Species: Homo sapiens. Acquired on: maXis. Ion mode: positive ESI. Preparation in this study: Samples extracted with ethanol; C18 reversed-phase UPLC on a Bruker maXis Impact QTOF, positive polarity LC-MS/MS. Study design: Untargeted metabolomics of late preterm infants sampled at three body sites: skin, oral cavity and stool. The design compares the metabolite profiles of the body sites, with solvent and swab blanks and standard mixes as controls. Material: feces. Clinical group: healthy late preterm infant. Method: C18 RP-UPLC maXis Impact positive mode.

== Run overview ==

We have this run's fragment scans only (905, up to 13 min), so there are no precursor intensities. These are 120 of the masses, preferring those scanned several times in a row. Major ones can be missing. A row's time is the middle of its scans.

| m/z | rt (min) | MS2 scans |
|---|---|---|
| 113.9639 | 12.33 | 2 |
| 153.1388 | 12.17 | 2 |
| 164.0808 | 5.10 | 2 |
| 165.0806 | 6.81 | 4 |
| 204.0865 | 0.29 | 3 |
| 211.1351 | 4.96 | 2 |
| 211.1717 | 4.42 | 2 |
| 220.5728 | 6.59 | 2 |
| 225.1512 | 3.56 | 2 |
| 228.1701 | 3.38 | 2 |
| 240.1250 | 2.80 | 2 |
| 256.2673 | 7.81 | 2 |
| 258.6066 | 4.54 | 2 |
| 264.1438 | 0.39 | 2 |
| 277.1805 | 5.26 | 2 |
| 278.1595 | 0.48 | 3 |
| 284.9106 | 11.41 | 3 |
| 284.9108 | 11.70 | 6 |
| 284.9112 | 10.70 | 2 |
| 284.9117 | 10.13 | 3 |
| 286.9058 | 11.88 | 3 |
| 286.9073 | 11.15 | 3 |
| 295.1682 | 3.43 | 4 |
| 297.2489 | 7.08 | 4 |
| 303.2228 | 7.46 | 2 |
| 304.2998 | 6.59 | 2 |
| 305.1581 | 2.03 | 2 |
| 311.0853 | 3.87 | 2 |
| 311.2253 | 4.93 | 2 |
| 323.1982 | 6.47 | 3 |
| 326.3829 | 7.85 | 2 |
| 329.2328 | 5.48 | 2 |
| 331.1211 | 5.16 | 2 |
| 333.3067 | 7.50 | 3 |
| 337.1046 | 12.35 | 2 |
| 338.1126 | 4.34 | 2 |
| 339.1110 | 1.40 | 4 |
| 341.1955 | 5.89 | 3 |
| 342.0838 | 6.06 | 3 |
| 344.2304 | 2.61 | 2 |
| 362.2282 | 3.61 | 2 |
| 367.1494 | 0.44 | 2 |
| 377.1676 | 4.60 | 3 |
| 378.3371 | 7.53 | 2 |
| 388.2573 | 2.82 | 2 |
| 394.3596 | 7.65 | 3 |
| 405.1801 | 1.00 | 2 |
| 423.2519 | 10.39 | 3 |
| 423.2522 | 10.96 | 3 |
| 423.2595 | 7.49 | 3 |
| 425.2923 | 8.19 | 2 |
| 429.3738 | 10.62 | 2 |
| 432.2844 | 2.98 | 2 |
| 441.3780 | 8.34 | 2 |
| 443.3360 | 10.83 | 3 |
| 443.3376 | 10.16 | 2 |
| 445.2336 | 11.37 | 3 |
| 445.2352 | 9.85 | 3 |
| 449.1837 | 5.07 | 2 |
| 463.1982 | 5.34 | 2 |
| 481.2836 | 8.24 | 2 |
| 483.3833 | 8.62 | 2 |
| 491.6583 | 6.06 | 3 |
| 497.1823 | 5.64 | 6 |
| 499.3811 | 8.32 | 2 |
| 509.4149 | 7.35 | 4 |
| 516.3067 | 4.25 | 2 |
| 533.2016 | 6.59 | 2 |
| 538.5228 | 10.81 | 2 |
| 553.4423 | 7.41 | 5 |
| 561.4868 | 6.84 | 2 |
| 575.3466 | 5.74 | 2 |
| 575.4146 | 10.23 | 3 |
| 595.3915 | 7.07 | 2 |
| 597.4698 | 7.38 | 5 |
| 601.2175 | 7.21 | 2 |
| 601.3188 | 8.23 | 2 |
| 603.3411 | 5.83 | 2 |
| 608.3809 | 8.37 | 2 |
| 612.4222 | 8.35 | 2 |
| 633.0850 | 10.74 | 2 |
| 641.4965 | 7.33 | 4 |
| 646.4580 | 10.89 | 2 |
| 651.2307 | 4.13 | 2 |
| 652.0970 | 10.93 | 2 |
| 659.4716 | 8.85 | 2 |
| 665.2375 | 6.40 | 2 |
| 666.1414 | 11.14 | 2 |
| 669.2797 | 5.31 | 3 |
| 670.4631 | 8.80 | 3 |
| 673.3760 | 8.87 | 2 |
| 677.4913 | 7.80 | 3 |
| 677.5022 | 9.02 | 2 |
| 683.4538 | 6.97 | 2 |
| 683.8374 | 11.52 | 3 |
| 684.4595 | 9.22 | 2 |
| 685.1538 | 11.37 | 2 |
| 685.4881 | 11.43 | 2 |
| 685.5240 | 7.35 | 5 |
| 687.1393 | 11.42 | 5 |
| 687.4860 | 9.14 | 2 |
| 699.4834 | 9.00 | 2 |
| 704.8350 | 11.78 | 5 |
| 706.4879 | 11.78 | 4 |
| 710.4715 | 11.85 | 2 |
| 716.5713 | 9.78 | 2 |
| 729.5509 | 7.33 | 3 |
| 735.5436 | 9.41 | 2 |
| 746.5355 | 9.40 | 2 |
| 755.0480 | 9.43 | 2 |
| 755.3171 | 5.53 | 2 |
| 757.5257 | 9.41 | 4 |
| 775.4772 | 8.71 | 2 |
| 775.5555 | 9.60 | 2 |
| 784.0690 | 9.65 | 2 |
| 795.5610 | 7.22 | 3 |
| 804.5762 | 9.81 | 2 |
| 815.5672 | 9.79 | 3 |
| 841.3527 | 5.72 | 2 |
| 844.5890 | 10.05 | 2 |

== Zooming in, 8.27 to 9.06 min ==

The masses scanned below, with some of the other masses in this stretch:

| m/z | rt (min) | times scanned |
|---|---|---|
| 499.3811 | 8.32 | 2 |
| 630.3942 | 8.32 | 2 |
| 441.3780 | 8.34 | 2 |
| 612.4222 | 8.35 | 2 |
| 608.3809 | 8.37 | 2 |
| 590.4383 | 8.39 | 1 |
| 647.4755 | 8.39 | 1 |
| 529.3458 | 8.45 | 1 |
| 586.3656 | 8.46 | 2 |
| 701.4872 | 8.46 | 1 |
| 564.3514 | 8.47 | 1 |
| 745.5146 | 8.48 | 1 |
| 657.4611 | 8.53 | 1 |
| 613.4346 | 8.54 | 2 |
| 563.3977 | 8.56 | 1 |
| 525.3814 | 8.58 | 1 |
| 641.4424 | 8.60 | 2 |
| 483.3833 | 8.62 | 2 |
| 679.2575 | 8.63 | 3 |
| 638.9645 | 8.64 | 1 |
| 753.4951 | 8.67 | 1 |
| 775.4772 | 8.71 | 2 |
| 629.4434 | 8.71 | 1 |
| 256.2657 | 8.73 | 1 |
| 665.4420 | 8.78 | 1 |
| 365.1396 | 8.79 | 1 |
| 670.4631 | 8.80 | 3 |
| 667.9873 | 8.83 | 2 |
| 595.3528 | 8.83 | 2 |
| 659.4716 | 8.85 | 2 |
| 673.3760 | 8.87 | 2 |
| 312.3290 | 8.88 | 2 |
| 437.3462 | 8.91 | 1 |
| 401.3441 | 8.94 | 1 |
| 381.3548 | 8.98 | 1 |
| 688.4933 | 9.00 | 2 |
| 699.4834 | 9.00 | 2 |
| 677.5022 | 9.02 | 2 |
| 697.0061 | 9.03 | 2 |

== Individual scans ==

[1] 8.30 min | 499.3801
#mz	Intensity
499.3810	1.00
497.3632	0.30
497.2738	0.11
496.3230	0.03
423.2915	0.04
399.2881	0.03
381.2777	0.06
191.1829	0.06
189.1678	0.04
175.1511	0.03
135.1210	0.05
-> Ion formula probably C32H51O4+. This scan alone may not settle the call.

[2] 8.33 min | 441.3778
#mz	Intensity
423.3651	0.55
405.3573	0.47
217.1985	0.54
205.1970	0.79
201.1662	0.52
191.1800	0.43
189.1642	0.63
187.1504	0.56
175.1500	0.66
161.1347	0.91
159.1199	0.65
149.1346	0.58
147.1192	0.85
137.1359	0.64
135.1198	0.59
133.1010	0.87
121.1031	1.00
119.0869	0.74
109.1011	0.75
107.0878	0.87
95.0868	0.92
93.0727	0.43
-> Likely formula C30H48O2 ([M+H]+, ion C30H49O2+). Confidence 0.77.
Structure candidates for C30H48O2 [M+H]+, most likely first:
  allobetulone, CC1(C)CCC23CCC4(C)C(CCC5C6(C)CCC(=O)C(C)(C)C6CCC54C)C2C1OC3 8%
  Canophyllal, CC1C(=O)CCC2C1(C)CCC1C2(C)CCC2(C)C3CC(C)(C)CCC3(C=O)CCC12C 6%
  other 86%
Peak formulas, by exact mass:
  423.3651: C30H47O+ (H2O lost)
  405.3573: C30H45+ (2 H2O lost)
  217.1985: C16H25+
  205.1970: C15H25+
  201.1662: C15H21+
  191.1800: C14H23+
  189.1642: C14H21+
  187.1504: C14H19+
  175.1500: C13H19+
  161.1347: C12H17+
  149.1346: C11H17+
  147.1192: C11H15+
  133.1010: C10H13+
  121.1031: C9H13+
  119.0869: C9H11+
  109.1011: C8H13+
  107.0878: C8H11+
  95.0868: C7H11+

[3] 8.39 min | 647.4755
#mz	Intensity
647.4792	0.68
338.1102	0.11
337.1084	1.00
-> Ranked ion formulas (unconfirmed): C34H68N2O7P+ 0.08.

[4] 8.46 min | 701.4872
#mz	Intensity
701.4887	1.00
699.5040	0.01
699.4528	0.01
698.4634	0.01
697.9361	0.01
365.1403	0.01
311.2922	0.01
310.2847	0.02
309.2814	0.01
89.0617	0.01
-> Ion formula probably C36H70NaO11+. This scan alone may not settle the call.

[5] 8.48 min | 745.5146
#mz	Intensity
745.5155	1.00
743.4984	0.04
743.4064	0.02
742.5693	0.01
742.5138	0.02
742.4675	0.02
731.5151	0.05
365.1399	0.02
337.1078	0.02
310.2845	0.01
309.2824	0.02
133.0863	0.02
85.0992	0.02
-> Ion formula probably C38H74NaO12+. Another ion of the same compound would help confirm this.

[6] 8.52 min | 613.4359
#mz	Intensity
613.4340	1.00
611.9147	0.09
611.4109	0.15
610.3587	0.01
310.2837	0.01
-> Ion formula probably C32H62NaO9+. Another ion of the same compound would help confirm this.

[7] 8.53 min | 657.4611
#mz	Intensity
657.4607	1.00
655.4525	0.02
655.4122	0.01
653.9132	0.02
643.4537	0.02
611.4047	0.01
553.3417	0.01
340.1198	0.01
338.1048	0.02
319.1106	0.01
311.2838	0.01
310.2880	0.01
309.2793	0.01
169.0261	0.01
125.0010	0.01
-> Ion formula probably C34H66NaO10+. This scan alone may not settle the call.

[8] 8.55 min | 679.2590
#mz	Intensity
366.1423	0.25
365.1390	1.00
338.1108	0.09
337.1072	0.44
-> Ranked ion formulas (unconfirmed): C33H43O15+ 0.46; C31H44NaO15+ 0.10.

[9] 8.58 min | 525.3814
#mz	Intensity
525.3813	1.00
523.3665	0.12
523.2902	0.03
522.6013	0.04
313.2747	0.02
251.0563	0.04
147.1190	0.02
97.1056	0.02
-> Ion formula probably C28H54NaO7+. This scan alone may not settle the call.

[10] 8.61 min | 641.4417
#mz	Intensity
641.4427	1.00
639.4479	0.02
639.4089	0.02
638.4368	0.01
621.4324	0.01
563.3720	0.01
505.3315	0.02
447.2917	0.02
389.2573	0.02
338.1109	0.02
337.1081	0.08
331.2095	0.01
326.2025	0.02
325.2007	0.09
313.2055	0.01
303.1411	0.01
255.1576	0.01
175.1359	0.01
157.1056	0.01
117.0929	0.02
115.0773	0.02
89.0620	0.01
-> Mass differences fit HF to 621.4324. Fragments with one fitting formula: 89.0620 C4H9O2+.

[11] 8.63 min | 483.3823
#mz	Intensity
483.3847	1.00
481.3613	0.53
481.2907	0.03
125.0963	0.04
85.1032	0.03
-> Ion formula C30H52NaO3+; adduct and structure open. This scan alone may not settle the call.

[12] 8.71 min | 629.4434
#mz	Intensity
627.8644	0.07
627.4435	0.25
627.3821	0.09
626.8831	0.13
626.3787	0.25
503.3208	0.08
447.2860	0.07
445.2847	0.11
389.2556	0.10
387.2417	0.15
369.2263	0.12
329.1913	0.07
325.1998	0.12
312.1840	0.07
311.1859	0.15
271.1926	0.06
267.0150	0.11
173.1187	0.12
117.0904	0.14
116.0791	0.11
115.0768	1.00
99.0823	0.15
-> Ion formula probably C36H62NaO7+. This scan alone may not settle the call. Confidence 0.55.
Peak formulas, by exact mass:
  271.1926: C15H27O4+
  173.1187: C9H17O3+
  117.0904: C6H13O2+
  115.0768: C6H11O2+
  99.0823: C6H11O+

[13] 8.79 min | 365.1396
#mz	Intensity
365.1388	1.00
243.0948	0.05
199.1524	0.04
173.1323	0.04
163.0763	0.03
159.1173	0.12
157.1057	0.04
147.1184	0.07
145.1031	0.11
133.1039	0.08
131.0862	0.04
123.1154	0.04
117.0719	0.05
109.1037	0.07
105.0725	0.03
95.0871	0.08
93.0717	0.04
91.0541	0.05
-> Ion formula probably C20H22NaO5+. This scan alone may not settle the call. Confidence 0.79.
Peak formulas, by exact mass:
  365.1388: C20H22NaO5+ precursor
  163.0763: C10H11O2+
  159.1173: C12H15+
  147.1184: C11H15+
  145.1031: C11H13+
  131.0862: C10H11+
  117.0719: C9H9+
  95.0871: C7H11+
  93.0717: C7H9+

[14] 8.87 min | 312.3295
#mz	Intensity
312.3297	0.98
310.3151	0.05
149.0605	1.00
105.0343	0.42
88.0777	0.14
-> Ion formula C20H42NO+; adduct and structure open. This scan alone may not settle the call.

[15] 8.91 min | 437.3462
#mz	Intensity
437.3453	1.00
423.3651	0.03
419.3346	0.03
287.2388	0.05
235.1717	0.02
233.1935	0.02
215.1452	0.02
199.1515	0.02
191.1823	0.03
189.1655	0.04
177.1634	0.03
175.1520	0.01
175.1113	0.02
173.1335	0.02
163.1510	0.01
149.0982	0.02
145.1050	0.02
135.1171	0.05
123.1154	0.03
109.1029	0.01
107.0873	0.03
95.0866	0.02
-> Ion formula C30H45O2+; adduct and structure open. This scan alone may not settle the call. Confidence 0.96.
Structure candidates for C30H44O2 [M+H]+, most likely first:
  CC1CCC2(C)CCC3(C)C(=CC(=O)C4C5(C)C=CC(=O)C(C)(C)C5CCC43C)C2C1C (in silico) 9%
  CC1(C)CCC2(C)CCC3(C)C(=CC(=O)C4C5(C)C=CC(=O)C(C)(C)C5CCC43C)C2C1 (in silico) 7%
  other 84%
Peak formulas, by exact mass:
  437.3453: C30H45O2+ precursor
  419.3346: C30H43O+ (H2O lost)
  287.2388: C20H31O+
  235.1717: C15H23O2+
  233.1935: C16H25O+
  215.1452: C15H19O+
  199.1515: C15H19+
  191.1823: C14H23+
  189.1655: C14H21+
  177.1634: C13H21+
  175.1113: C12H15O+
  173.1335: C13H17+
  149.0982: C10H13O+
  135.1171: C10H15+
  109.1029: C8H13+
  107.0873: C8H11+
  95.0866: C7H11+

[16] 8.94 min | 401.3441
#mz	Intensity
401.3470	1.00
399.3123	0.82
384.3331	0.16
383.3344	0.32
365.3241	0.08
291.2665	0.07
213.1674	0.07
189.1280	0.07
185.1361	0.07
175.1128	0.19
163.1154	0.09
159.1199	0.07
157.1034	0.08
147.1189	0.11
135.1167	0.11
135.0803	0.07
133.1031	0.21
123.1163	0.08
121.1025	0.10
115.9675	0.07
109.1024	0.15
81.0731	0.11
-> Likely formula C27H44O2 ([M+H]+, ion C27H45O2+). Confidence 0.80. Likely class: Steroids and steroid derivatives. This scan alone may not settle the call.
Peak formulas, by exact mass:
  401.3470: C27H45O2+ precursor
  383.3344: C27H43O+ (H2O lost)
  365.3241: C27H41+ (2 H2O lost)
  291.2665: C20H35O+
  213.1674: C16H21+
  189.1280: C13H17O+
  175.1128: C12H15O+
  157.1034: C12H13+
  147.1189: C11H15+
  135.1167: C10H15+
  135.0803: C9H11O+
  133.1031: C10H13+
  123.1163: C9H15+
  121.1025: C9H13+
  109.1024: C8H13+

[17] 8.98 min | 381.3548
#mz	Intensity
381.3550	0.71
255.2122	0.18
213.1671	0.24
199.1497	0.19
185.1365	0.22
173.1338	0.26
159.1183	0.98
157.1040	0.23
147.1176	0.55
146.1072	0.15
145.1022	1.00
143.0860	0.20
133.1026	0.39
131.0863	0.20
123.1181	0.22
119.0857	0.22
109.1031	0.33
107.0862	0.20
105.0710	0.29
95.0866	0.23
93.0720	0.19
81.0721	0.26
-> Likely formula C28H48O2 ([M+H-2H2O]+, ion C28H45+). Confidence 0.72.
Peak formulas, by exact mass:
  381.3550: C28H45+ precursor
  255.2122: C19H27+
  213.1671: C16H21+
  199.1497: C15H19+
  173.1338: C13H17+
  159.1183: C12H15+
  147.1176: C11H15+
  145.1022: C11H13+
  143.0860: C11H11+
  133.1026: C10H13+
  131.0863: C10H11+
  123.1181: C9H15+
  119.0857: C9H11+
  109.1031: C8H13+
  107.0862: C8H11+
  105.0710: C8H9+
  95.0866: C7H11+
  93.0720: C7H9+
  81.0721: C6H9+

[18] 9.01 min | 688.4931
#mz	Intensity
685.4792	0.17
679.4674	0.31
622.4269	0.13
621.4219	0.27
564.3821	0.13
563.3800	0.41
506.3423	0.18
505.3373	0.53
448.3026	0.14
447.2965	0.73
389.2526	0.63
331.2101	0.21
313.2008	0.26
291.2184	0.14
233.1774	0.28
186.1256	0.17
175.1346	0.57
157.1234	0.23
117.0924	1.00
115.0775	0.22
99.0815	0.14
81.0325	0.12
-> Fragments with one fitting formula: 115.0775 C6H11O2+. Ranked ion formulas (unconfirmed): C37H71NO8P+ 0.28.

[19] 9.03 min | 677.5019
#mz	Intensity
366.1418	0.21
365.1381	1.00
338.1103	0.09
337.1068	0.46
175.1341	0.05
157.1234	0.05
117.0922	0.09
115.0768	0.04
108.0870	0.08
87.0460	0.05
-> Ion formula probably C37H70N2NaO7+. This scan alone may not settle the call.

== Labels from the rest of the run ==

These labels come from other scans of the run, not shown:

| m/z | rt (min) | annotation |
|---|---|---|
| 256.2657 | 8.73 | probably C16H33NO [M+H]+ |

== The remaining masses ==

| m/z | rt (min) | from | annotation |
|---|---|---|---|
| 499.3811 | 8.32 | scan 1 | tentatively C32H51O4+ |
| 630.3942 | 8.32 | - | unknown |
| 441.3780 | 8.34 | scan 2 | probably C30H48O2 [M+H]+ |
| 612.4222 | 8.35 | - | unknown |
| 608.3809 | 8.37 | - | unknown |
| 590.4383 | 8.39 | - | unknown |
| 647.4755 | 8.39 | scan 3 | unknown |
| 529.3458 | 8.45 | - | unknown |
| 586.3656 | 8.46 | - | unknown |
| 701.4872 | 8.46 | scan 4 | tentatively C36H70NaO11+ |
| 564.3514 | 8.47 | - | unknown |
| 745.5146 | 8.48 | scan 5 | tentatively C38H74NaO12+ |
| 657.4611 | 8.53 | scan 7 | tentatively C34H66NaO10+ |
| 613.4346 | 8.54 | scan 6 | tentatively C32H62NaO9+ |
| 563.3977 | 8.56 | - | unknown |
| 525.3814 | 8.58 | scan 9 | tentatively C28H54NaO7+ |
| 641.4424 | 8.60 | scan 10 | unknown |
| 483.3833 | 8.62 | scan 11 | probably C30H52NaO3+ |
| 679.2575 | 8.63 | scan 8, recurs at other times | unknown (perhaps background, or a peak's tail) |
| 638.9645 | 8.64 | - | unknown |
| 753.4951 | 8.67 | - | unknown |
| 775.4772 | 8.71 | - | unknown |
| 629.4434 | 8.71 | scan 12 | tentatively C36H62NaO7+ |
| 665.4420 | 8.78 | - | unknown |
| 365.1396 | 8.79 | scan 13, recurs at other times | tentatively C20H22NaO5+ (perhaps background, or a peak's tail) |
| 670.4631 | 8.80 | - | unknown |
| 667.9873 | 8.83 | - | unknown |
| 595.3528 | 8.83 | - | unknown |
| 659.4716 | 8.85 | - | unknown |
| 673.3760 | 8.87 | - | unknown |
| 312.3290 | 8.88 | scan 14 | probably C20H42NO+ |
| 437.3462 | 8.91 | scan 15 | probably C30H45O2+ |
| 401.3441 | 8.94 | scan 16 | probably C27H44O2 [M+H]+ |
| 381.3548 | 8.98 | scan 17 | probably C28H48O2 [M+H-2H2O]+ |
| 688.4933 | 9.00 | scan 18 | unknown |
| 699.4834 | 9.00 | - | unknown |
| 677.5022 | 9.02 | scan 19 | tentatively C37H70N2NaO7+ |
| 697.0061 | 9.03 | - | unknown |